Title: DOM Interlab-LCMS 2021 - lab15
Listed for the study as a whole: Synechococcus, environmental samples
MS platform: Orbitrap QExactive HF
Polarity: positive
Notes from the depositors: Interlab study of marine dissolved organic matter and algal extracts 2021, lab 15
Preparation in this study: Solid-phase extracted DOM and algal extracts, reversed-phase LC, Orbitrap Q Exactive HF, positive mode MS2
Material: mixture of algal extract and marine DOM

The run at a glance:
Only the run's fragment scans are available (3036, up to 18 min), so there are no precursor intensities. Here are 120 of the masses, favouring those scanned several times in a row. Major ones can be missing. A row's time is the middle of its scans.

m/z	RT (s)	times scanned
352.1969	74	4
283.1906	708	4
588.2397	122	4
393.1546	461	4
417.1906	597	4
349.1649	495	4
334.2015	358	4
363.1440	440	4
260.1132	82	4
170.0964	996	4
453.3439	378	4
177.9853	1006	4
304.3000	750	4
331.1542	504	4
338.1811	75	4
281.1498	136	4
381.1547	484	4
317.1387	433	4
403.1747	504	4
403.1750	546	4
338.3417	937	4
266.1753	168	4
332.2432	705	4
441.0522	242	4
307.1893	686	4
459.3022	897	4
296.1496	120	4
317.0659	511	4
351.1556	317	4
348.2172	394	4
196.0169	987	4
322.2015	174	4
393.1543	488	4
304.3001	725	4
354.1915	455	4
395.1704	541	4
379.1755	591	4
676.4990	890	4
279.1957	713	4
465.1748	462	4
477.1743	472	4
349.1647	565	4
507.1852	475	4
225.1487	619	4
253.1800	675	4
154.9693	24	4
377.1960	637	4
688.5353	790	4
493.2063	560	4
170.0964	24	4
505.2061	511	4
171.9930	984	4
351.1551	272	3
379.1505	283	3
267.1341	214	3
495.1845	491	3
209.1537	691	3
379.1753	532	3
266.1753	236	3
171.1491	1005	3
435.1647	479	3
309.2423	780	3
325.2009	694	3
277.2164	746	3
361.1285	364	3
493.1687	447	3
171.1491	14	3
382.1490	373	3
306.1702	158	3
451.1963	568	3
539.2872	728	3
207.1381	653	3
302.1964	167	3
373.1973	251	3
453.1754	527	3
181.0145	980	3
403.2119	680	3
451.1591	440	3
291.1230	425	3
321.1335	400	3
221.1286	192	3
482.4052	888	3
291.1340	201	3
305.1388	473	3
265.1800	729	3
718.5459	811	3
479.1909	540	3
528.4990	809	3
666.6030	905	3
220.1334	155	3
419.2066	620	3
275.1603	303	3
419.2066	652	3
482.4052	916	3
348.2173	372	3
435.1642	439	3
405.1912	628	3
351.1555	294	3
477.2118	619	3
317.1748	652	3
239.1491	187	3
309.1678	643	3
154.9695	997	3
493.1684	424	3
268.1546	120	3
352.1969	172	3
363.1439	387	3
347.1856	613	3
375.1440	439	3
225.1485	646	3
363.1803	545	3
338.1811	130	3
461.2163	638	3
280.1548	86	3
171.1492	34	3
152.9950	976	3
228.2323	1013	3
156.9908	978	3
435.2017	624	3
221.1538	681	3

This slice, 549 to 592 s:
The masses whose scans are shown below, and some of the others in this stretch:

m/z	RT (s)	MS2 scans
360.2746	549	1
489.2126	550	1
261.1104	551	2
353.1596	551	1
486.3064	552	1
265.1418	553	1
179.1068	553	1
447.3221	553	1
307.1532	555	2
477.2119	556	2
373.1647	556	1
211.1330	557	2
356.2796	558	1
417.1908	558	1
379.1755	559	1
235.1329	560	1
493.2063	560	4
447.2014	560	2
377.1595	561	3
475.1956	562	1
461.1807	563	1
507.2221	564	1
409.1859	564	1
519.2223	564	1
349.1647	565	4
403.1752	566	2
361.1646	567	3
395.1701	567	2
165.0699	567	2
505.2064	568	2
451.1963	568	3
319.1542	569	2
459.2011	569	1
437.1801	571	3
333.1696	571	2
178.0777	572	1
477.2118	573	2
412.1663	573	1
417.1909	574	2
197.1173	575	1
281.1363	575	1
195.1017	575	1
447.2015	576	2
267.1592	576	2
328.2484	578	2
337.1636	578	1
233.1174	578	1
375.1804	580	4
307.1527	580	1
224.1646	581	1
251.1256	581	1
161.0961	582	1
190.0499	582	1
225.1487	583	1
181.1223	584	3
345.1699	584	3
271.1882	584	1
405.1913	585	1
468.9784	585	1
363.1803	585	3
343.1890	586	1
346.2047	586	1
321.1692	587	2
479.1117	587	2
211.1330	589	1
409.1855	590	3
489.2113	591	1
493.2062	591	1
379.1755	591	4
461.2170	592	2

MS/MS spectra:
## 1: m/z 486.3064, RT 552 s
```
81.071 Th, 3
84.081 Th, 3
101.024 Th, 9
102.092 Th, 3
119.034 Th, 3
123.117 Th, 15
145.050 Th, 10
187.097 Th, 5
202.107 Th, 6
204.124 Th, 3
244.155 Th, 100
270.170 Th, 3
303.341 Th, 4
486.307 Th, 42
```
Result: Best ion formula, uncertain: C25H44NO8+. Confidence 0.73.
Candidates for C25H43NO8 [M+H]+, with the chance of each:
- CC(C)OC(=O)CCC(=O)OCCN1C(C)(C)CC(OC(=O)CCC(=O)OC(C)C)CC1(C)C (in silico): 0.11
- none of these: 0.89
Peaks:
- 486.307 C25H44NO8+ precursor
- 244.155 C12H22NO4+
- 202.107 C9H16NO4+
- 187.097 C9H15O4+
- 145.050 C6H9O4+
- 123.117 C9H15+
- 101.024 C4H5O3+

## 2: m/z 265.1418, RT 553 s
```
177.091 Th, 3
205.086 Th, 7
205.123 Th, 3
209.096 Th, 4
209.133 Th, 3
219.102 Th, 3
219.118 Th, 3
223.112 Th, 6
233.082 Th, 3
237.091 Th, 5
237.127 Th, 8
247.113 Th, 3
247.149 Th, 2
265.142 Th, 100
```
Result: No confident match or formula.

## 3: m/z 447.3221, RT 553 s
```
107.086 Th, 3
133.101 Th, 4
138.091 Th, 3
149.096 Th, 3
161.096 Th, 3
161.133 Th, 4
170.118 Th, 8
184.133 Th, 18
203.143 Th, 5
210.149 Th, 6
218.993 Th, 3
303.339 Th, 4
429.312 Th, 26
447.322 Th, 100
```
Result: Composition C26H43N2O4+; not identified further. Confidence 1.00.
Peaks:
- 447.322 C26H43N2O4+ precursor
- 429.312 C26H41N2O3+ (loss of H2O)
- 210.149 C12H20NO2+
- 203.143 C14H19O+
- 184.133 C10H18NO2+
- 170.118 C9H16NO2+
- 161.133 C12H17+
- 161.096 C11H13O+
- 149.096 C10H13O+
- 138.091 C8H12NO+
- 133.101 C10H13+
- 107.086 C8H11+

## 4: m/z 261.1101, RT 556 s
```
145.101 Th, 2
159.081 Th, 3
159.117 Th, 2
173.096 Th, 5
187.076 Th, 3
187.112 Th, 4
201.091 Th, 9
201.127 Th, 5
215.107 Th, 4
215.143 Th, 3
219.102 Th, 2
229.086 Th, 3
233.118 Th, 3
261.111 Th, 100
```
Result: Best ion formula, uncertain: C13H18NaO4+. Confidence 0.60.
Peaks:
- 261.111 C13H18NaO4+ precursor
- 219.102 C13H15O3+
- 201.091 C13H13O2+
- 187.112 C13H15O+
- 187.076 C12H11O2+
- 173.096 C12H13O+
- 159.117 C12H15+ (loss of CH3NaO4)
- 159.081 C11H11O+
- 145.101 C11H13+ (loss of C2H5NaO4)

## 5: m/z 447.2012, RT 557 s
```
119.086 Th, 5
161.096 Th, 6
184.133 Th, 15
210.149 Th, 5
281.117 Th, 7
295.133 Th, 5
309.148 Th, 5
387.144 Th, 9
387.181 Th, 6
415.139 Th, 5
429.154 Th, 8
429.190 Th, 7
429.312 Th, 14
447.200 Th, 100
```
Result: Composition C24H31O8+; not identified further. Confidence 0.96.
Candidates for C24H32O9 [M+H-H2O]+, with the chance of each:
- CCCC(=O)OC1C(=O)OC2CC3C(C)=CC(=O)C(O)C3(C)C3C4(O)OCC23C1C(C)C4O: 0.11
- none of these: 0.89
Peaks:
- 447.200 C24H31O8+ precursor
- 429.190 C24H29O7+ (loss of H2O)
- 387.181 C22H27O6+ (loss of C2H4O2)
- 387.144 C21H23O7+ (loss of C3H8O)
- 309.148 C20H21O3+ (loss of C4H10O5)
- 295.133 C19H19O3+ (loss of C5H12O5)
- 281.117 C18H17O3+ (loss of C6H14O5)
- 161.096 C11H13O+
- 119.086 C9H11+

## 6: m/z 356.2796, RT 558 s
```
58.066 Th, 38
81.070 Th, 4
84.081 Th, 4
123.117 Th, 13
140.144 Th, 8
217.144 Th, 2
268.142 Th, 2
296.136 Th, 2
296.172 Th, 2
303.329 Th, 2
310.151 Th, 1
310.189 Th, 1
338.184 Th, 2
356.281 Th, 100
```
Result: Likely formula C20H37NO4 ([M+H]+, ion C20H38NO4+). Confidence 0.95. Likely class: Fatty Acyls.
Candidates for C20H37NO4 [M+H]+, with the chance of each:
- COC(=O)CCCCCCCCC(=O)OC1CC(C)(C)NC(C)(C)C1 (in silico): 0.11
- CCC(C)(CC(C)(C)C(=O)OC)C(=O)OC1CC(C)(C)NC(C)(C)C1: 0.03
- none of these: 0.86
Peaks:
- 356.281 C20H38NO4+ precursor
- 217.144 C11H21O4+ (loss of C9H17N)
- 140.144 C9H18N+
- 123.117 C9H15+
- 84.081 C5H10N+
- 81.070 C6H9+
- 58.066 C3H8N+

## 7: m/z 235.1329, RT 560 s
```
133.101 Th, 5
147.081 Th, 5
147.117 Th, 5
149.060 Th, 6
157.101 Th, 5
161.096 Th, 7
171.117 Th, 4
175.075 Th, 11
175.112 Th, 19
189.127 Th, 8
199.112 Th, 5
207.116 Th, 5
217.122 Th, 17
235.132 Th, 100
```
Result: Composition C14H19O3+; not identified further. Confidence 1.00.
Peaks:
- 235.132 C14H19O3+ precursor
- 217.122 C14H17O2+ (loss of H2O)
- 199.112 C14H15O+ (loss of 2 H2O)
- 189.127 C13H17O+ (loss of CH2O2)
- 175.112 C12H15O+ (loss of C2H4O2)
- 175.075 C11H11O2+ (loss of C3H8O)
- 171.117 C13H15+ (loss of CH2O2 + H2O)
- 161.096 C11H13O+ (loss of C3H6O2)
- 157.101 C12H13+ (loss of C2H6O3)
- 149.060 C9H9O2+ (loss of C5H10O)
- 147.117 C11H15+ (loss of C3H4O3)
- 147.081 C10H11O+ (loss of C4H8O2)
- 133.101 C10H13+ (loss of C4H6O3)

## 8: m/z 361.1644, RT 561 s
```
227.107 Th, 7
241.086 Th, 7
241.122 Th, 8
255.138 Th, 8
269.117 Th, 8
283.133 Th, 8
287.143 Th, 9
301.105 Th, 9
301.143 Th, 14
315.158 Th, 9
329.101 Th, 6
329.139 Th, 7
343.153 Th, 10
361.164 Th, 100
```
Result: Likely formula C20H24O6 ([M+H]+, ion C20H25O6+). Confidence 0.88.
Peaks:
- 361.164 C20H25O6+ precursor
- 329.139 C19H21O5+ (loss of CH4O)
- 283.133 C18H19O3+ (loss of C2H6O3)
- 269.117 C17H17O3+ (loss of C3H8O3)
- 255.138 C17H19O2+ (loss of C3H6O4)
- 241.122 C16H17O2+ (loss of C4H8O4)
- 241.086 C15H13O3+ (loss of C5H12O3)
- 227.107 C15H15O2+ (loss of C5H10O4)

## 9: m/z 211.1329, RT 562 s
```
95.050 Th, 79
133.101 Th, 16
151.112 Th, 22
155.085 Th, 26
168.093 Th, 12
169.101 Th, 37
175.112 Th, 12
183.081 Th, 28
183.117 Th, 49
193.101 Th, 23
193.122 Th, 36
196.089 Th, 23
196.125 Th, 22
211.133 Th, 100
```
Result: Likely formula C12H18O3 ([M+H]+, ion C12H19O3+). Confidence 0.78.
Peaks:
- 211.133 C12H19O3+ precursor
- 193.122 C12H17O2+ (loss of H2O)
- 175.112 C12H15O+ (loss of 2 H2O)
- 151.112 C10H15O+ (loss of C2H4O2)
- 133.101 C10H13+ (loss of C2H6O3)
- 95.050 C6H7O+ (loss of C6H12O2)

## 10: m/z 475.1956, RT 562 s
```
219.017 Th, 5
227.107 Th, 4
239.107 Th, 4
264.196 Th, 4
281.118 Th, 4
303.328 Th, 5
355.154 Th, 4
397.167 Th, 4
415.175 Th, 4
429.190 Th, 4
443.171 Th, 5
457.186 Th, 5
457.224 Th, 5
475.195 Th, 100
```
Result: Best ion formula, uncertain: C25H31O9+. This scan alone may not settle the call. Confidence 0.81.
Peaks:
- 475.195 C25H31O9+ precursor
- 457.186 C25H29O8+ (loss of H2O)
- 443.171 C24H27O8+ (loss of CH4O)
- 415.175 C23H27O7+ (loss of C2H4O2)
- 397.167 C23H25O6+ (loss of C2H6O3)
- 355.154 C21H23O5+ (loss of C4H8O4)
- 281.118 C18H17O3+ (loss of C7H14O6)
- 239.107 C16H15O2+
- 227.107 C15H15O2+

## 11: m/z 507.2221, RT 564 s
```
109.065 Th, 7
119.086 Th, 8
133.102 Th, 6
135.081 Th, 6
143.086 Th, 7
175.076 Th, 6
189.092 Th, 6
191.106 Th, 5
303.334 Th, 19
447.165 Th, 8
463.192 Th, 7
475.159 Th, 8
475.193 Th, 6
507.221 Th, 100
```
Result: Best ion formula, uncertain: C26H35O10+. Confidence 0.77.
Peaks:
- 507.221 C26H35O10+ precursor
- 447.165 C23H27O9+ (loss of C3H8O)
- 191.106 C12H15O2+
- 189.092 C12H13O2+
- 175.076 C11H11O2+
- 143.086 C11H11+
- 135.081 C9H11O+
- 133.102 C10H13+
- 119.086 C9H11+
- 109.065 C7H9O+

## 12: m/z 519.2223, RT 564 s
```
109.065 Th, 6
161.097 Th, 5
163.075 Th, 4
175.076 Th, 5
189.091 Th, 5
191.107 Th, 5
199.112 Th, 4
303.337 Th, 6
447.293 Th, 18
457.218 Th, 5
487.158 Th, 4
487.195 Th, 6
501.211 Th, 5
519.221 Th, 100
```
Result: Best ion formula, uncertain: C27H35O10+. Confidence 0.67.
Peaks:
- 519.221 C27H35O10+ precursor
- 501.211 C27H33O9+ (loss of H2O)
- 199.112 C14H15O+
- 191.107 C12H15O2+
- 189.091 C12H13O2+
- 175.076 C11H11O2+
- 163.075 C10H11O2+
- 161.097 C11H13O+
- 109.065 C7H9O+

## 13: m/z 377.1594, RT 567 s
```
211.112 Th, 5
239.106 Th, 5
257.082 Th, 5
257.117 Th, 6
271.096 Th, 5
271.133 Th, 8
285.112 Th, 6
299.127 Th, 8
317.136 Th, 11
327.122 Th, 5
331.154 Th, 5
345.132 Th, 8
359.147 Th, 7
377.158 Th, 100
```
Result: Composition C20H25O7+; not identified further. Confidence 1.00.
Peaks:
- 377.158 C20H25O7+ precursor
- 331.154 C19H23O5+ (loss of CH2O2)
- 327.122 C19H19O5+
- 285.112 C17H17O4+ (loss of C3H8O3)
- 271.133 C17H19O3+ (loss of C3H6O4)
- 271.096 C16H15O4+ (loss of C4H10O3)
- 257.117 C16H17O3+ (loss of C4H8O4)
- 257.082 C15H13O4+ (loss of C5H12O3)
- 239.106 C16H15O2+ (loss of C4H10O5)
- 211.112 C15H15O+ (loss of C5H10O6)

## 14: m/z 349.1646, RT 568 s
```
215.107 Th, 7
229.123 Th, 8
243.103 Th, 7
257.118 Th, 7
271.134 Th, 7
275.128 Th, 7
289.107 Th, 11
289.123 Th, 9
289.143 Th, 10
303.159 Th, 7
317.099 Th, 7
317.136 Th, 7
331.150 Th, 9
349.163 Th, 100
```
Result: Likely formula C19H24O6 ([M+H]+, ion C19H25O6+). Confidence 0.83.
Peaks:
- 349.163 C19H25O6+ precursor
- 289.143 C17H21O4+ (loss of C2H4O2)
- 289.107 C16H17O5+ (loss of C3H8O)
- 275.128 C16H19O4+ (loss of C3H6O2)
- 271.134 C17H19O3+ (loss of C2H6O3)
- 257.118 C16H17O3+ (loss of C3H8O3)
- 243.103 C15H15O3+ (loss of C4H10O3)
- 229.123 C15H17O2+ (loss of C4H8O4)
- 215.107 C14H15O2+ (loss of C5H10O4)

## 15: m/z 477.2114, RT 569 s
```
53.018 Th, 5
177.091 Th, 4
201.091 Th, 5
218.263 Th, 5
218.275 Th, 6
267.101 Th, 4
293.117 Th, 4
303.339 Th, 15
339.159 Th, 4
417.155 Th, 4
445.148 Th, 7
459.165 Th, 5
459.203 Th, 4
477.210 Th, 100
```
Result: Best ion formula, uncertain: C25H33O9+. Confidence 0.53.
Peaks:
- 477.210 C25H33O9+ precursor
- 459.203 C25H31O8+ (loss of H2O)
- 417.155 C22H25O8+ (loss of C3H8O)
- 339.159 C21H23O4+ (loss of C4H10O5)
- 201.091 C13H13O2+
- 177.091 C11H13O2+

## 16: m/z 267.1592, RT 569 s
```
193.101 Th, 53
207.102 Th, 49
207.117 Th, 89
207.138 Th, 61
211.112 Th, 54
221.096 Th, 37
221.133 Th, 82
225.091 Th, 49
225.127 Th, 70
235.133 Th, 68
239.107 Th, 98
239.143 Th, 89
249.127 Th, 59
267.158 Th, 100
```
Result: Best ion formula, uncertain: C15H23O4+. Another ion of the same compound would help confirm this.

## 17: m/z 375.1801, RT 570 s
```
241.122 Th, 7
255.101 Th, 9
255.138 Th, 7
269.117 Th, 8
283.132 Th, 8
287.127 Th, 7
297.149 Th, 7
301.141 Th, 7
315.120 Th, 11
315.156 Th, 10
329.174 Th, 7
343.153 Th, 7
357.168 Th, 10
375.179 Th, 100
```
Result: Composition C21H27O6+; not identified further. This scan alone may not settle the call. Confidence 0.93.
Peaks:
- 375.179 C21H27O6+ precursor
- 297.149 C19H21O3+ (loss of C2H6O3)
- 269.117 C17H17O3+ (loss of C4H10O3)
- 255.138 C17H19O2+ (loss of C4H8O4)
- 255.101 C16H15O3+ (loss of C5H12O3)
- 241.122 C16H17O2+ (loss of C5H10O4)

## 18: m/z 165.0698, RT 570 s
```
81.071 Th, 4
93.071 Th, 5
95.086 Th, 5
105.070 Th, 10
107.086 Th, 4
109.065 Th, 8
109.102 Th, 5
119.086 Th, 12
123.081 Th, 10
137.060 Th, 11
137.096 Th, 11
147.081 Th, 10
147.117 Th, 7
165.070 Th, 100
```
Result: Unassigned.

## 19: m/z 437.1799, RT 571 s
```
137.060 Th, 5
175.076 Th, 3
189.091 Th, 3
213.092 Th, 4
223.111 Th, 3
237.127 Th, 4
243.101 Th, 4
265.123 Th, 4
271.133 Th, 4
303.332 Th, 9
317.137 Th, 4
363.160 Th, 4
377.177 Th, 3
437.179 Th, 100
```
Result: Best ion formula, uncertain: C22H29O9+. This scan alone may not settle the call. Confidence 0.75.
Peaks:
- 437.179 C22H29O9+ precursor
- 271.133 C17H19O3+ (loss of C5H10O6)
- 243.101 C15H15O3+ (loss of C7H14O6)
- 237.127 C17H17O+
- 223.111 C16H15O+
- 213.092 C14H13O2+
- 189.091 C12H13O2+
- 175.076 C11H11O2+
- 137.060 C8H9O2+

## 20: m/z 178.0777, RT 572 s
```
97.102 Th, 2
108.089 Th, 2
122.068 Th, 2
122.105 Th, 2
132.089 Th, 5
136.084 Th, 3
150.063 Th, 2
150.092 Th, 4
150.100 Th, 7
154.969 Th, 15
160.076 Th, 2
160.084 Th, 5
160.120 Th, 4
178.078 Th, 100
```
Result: No confident match or formula.

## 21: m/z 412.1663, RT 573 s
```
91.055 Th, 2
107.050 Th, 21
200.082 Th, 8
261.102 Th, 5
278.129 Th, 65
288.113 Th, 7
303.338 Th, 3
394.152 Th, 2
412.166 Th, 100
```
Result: C25H21N3O3, seen as [M+H]+. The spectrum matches Coelenteramide, O=C(Cc1ccc(O)cc1)Nc1ncc(-c2ccc(O)cc2)nc1Cc1ccccc1 (MSI level 2).
Peaks:
- 412.166 C25H22N3O3+ precursor
- 288.113 C18H14N3O+ (loss of C7H8O2)
- 278.129 C17H16N3O+ (*Nc1ncc(-c2ccc(O)cc2)nc1Cc1ccccc1)
- 261.102 C17H13N2O+ (*c1ncc(-c2ccc(O)cc2)nc1Cc1ccccc1)
- 200.082 C11H10N3O+
- 107.050 C7H7O+ hydroxybenzyl
- 91.055 C7H7+ benzyl/tropylium

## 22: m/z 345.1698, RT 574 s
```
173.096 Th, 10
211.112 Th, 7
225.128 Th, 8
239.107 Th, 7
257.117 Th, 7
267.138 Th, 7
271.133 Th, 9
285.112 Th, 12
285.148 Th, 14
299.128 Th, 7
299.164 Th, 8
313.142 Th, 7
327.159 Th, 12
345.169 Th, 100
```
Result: Likely formula C20H24O5 ([M+H]+, ion C20H25O5+). Confidence 0.83.
Peaks:
- 345.169 C20H25O5+ precursor
- 299.164 C19H23O3+ (loss of CH2O2)
- 299.128 C18H19O4+ (loss of C2H6O)
- 285.112 C17H17O4+ (loss of C3H8O)
- 271.133 C17H19O3+ (loss of C3H6O2)
- 267.138 C18H19O2+ (loss of C2H6O3)
- 257.117 C16H17O3+ (loss of C4H8O2)
- 239.107 C16H15O2+ (loss of C4H10O3)
- 225.128 C16H17O+ (loss of C4H8O4)
- 211.112 C15H15O+ (loss of C5H10O4)
- 173.096 C12H13O+ (loss of C8H12O4)

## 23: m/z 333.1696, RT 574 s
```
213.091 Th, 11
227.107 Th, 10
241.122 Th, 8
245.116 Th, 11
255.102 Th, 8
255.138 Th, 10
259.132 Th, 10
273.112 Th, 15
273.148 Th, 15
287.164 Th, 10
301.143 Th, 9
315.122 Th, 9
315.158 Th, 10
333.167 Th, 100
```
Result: Precursor loses CH2O2 to 287.164.

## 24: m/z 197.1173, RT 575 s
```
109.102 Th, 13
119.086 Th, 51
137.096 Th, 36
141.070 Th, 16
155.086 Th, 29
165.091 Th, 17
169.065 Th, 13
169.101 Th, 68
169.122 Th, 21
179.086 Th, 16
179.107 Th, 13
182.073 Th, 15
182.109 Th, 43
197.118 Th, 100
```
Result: Composition C11H17O3+; not identified further.

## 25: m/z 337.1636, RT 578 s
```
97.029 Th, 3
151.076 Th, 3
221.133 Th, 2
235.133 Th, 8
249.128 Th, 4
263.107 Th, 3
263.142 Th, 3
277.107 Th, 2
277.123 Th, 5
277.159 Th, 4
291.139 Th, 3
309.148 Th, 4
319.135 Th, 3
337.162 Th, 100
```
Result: Low-mass fragments fit 97.029 C5H5O2+.

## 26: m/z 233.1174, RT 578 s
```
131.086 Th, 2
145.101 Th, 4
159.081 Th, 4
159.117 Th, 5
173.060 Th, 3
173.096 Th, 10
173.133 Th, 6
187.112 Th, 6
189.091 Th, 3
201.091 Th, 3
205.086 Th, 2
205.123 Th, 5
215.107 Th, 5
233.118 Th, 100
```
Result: Composition C14H17O3+; not identified further. Confidence 1.00.
Peaks:
- 233.118 C14H17O3+ precursor
- 215.107 C14H15O2+ (loss of H2O)
- 205.123 C13H17O2+ (loss of CO)
- 205.086 C12H13O3+ (loss of C2H4)
- 201.091 C13H13O2+ (loss of CH4O)
- 189.091 C12H13O2+ (loss of C2H4O)
- 187.112 C13H15O+ (loss of CH2O2)
- 173.096 C12H13O+ (loss of C2H4O2)
- 173.060 C11H9O2+ (loss of C3H8O)
- 159.117 C12H15+ (loss of C2H2O3)
- 159.081 C11H11O+ (loss of C3H6O2)
- 145.101 C11H13+ (loss of C3H4O3)
- 131.086 C10H11+ (loss of C4H6O3)

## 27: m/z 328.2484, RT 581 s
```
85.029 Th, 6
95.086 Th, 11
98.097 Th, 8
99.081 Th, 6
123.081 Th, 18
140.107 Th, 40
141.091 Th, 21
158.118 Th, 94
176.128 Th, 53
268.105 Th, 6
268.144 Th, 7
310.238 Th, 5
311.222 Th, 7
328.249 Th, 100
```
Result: Likely formula C18H33NO4 ([M+H]+, ion C18H34NO4+). Confidence 0.86.
Peaks:
- 328.249 C18H34NO4+ precursor
- 311.222 C18H31O4+ (loss of NH3)
- 310.238 C18H32NO3+ (loss of H2O)
- 176.128 C8H18NO3+ (loss of C10H16O)
- 158.118 C8H16NO2+ (loss of C10H18O2)
- 141.091 C8H13O2+ (loss of C10H21NO2)
- 140.107 C8H14NO+ (loss of C10H20O3)
- 123.081 C8H11O+
- 99.081 C6H11O+
- 98.097 C6H12N+
- 95.086 C7H11+
- 85.029 C4H5O2+

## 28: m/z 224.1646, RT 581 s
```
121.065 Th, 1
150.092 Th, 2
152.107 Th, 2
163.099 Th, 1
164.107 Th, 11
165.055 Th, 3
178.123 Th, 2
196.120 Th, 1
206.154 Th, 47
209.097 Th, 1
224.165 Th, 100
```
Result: Likely formula C13H21NO2 ([M+H]+, ion C13H22NO2+). Confidence 0.84.
Peaks:
- 224.165 C13H22NO2+ precursor
- 206.154 C13H20NO+ (loss of H2O)
- 178.123 C11H16NO+ (loss of C2H6O)
- 164.107 C10H14NO+ (loss of C3H8O)
- 152.107 C9H14NO+ (loss of C4H8O)

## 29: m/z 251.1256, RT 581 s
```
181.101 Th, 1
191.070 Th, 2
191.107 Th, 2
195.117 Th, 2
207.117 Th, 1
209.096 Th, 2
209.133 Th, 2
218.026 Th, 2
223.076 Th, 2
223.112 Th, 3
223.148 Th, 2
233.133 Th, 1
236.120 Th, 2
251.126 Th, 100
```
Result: Likely formula C12H20O4 ([M+Na]+, ion C12H20NaO4+).

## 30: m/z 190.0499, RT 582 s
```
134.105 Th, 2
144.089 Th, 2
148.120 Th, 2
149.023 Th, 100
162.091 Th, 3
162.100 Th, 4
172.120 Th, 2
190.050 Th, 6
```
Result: Best ion formula, uncertain: C10H8NO3+. This spectrum alone may not be enough to confirm it. Confidence 0.83.
Peaks:
- 190.050 C10H8NO3+ precursor
- 149.023 C8H5O3+ (loss of C2H3N)

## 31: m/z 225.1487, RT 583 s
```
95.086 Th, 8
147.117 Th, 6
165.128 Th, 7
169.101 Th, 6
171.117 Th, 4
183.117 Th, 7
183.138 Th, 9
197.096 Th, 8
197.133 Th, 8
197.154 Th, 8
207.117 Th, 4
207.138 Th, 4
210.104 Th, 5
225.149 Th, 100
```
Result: Likely formula C13H20O3 ([M+H]+, ion C13H21O3+). Confidence 0.86.
Peaks:
- 225.149 C13H21O3+ precursor
- 207.138 C13H19O2+ (loss of H2O)
- 197.154 C12H21O2+ (loss of CO)
- 183.138 C11H19O2+ (loss of C2H2O)
- 171.117 C13H15+ (loss of 3 H2O)
- 165.128 C11H17O+ (loss of C2H4O2)
- 147.117 C11H15+ (loss of C2H6O3)
- 95.086 C7H11+ (loss of C6H10O3)

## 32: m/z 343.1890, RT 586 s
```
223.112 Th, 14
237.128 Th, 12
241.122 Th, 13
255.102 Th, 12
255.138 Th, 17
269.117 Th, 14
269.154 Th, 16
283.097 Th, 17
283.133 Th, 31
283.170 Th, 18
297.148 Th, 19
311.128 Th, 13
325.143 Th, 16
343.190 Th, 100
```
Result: Composition C21H27O4+; not identified further. Possibly formed in the source. Confidence 0.97.
Peaks:
- 343.190 C21H27O4+ precursor
- 297.148 C19H21O3+ (loss of C2H6O)
- 283.170 C19H23O2+ (loss of C2H4O2)
- 283.133 C18H19O3+ (loss of C3H8O)
- 269.154 C18H21O2+ (loss of C3H6O2)
- 269.117 C17H17O3+ (loss of C4H10O)
- 255.138 C17H19O2+ (loss of C4H8O2)
- 255.102 C16H15O3+ (loss of C5H12O)
- 241.122 C16H17O2+ (loss of C5H10O2)
- 237.128 C17H17O+ (loss of C4H10O3)
- 223.112 C16H15O+ (loss of C5H12O3)

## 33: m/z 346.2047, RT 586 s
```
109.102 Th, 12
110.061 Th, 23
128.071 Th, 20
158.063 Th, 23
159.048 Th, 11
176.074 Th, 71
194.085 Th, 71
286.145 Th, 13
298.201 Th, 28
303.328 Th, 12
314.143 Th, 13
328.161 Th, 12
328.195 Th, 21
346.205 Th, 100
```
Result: Precursor loses H2O to 328.195, CH4S to 298.201. Candidate ion formulas, none certain: C17H32NO4S+, score 0.88. If right, neutral C17H31NO4S, [M+H]+. If C17H32NO4S+: fragments: 328.195 C17H30NO3S+, 298.201 C16H28NO4+, 194.085 C7H16NO3S+, 176.074 C7H14NO2S+, 159.048 C7H11O2S+, 158.063 C7H12NOS+, 128.071 C6H10NO2+, 110.061 C6H8NO+, 109.102 C8H13+.

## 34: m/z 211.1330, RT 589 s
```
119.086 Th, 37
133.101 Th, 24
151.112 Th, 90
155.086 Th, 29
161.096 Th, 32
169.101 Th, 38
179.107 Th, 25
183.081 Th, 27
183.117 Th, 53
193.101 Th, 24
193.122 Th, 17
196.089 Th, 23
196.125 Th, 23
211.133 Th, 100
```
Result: Likely formula C12H18O3 ([M+H]+, ion C12H19O3+). This scan alone may not settle the call. Confidence 0.73.
Peaks:
- 211.133 C12H19O3+ precursor
- 193.122 C12H17O2+ (loss of H2O)
- 179.107 C11H15O2+ (loss of CH4O)
- 161.096 C11H13O+
- 151.112 C10H15O+ (loss of C2H4O2)
- 133.101 C10H13+ (loss of C2H6O3)
- 119.086 C9H11+ (loss of C3H8O3)

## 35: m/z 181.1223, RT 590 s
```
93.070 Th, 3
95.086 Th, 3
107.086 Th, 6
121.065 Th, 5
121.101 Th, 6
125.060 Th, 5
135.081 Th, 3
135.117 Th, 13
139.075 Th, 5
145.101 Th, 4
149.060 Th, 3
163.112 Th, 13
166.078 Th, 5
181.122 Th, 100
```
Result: [M+H]+ of C11H16O2, probably Dihydroactinidiolide, CC1(C)CCCC2(C)OC(=O)C=C12. Confidence 0.81. Likely class: Benzofurans.
Candidates for C11H16O2 [M+H]+, with the chance of each:
- Dihydroactinidiolide, CC1(C)CCCC2(C)OC(=O)C=C12: 0.81
- none of these: 0.19
Peaks:
- 181.122 C11H17O2+ precursor
- 163.112 C11H15O+ (loss of H2O)
- 145.101 C11H13+ (loss of 2 H2O)
- 139.075 C8H11O2+ (loss of C3H6)
- 135.117 C10H15+ (loss of CH2O2)
- 135.081 C9H11O+ (loss of C2H6O)
- 125.060 C7H9O2+ (loss of C4H8)
- 121.101 C9H13+ (loss of C2H4O2)
- 121.065 C8H9O+ (loss of C3H8O)
- 107.086 C8H11+ (loss of C3H6O2)
- 95.086 C7H11+ (loss of C4H6O2)
- 93.070 C7H9+ (loss of C4H8O2)

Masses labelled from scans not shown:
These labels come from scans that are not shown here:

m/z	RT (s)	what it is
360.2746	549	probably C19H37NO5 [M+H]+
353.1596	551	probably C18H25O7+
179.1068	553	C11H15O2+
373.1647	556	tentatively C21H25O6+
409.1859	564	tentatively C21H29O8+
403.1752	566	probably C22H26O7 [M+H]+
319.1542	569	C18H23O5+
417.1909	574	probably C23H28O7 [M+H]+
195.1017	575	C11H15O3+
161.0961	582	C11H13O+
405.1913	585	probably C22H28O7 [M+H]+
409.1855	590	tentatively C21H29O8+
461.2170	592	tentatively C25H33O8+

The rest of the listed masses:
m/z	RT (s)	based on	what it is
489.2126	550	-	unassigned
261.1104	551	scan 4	tentatively C13H18NaO4+
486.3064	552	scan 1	tentatively C25H44NO8+
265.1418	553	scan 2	unassigned
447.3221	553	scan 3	C26H43N2O4+
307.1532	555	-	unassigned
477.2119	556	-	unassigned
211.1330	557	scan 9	probably C12H18O3 [M+H]+
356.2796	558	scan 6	probably C20H37NO4 [M+H]+
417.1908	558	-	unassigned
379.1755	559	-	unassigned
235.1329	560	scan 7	C14H19O3+
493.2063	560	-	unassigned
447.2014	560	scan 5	C24H31O8+
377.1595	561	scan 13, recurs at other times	C20H25O7+ (perhaps background, or a peak's tail)
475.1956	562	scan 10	tentatively C25H31O9+
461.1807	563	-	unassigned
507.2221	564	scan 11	tentatively C26H35O10+
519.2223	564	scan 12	tentatively C27H35O10+
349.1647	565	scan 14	probably C19H24O6 [M+H]+
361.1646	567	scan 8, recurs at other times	probably C20H24O6 [M+H]+ (perhaps background, or a peak's tail)
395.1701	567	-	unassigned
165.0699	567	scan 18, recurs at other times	unassigned (perhaps background, or a peak's tail)
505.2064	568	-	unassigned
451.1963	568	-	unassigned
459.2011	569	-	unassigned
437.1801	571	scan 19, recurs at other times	tentatively C22H29O9+ (perhaps background, or a peak's tail)
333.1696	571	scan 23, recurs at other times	unassigned (perhaps background, or a peak's tail)
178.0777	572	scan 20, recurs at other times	unassigned (perhaps background, or a peak's tail)
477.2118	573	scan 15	tentatively C25H33O9+
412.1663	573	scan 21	putatively Coelenteramide, C25H21N3O3 [M+H]+
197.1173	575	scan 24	probably C11H17O3+
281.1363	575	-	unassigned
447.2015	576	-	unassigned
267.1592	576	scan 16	tentatively C15H23O4+
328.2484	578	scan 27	probably C18H33NO4 [M+H]+
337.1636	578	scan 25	unassigned
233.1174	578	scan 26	C14H17O3+
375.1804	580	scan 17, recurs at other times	probably C21H27O6+ (perhaps background, or a peak's tail)
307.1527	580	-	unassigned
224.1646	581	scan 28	probably C13H21NO2 [M+H]+
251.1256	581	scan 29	probably C12H20O4 [M+Na]+
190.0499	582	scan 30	tentatively C10H8NO3+
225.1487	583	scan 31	probably C13H20O3 [M+H]+
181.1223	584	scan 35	likely Dihydroactinidiolide, C11H16O2 [M+H]+
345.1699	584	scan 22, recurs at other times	probably C20H24O5 [M+H]+ (perhaps background, or a peak's tail)
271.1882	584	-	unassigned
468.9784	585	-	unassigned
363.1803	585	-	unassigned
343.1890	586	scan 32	probably C21H27O4+
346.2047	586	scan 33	unassigned
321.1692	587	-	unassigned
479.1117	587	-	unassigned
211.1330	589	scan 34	probably C12H18O3 [M+H]+
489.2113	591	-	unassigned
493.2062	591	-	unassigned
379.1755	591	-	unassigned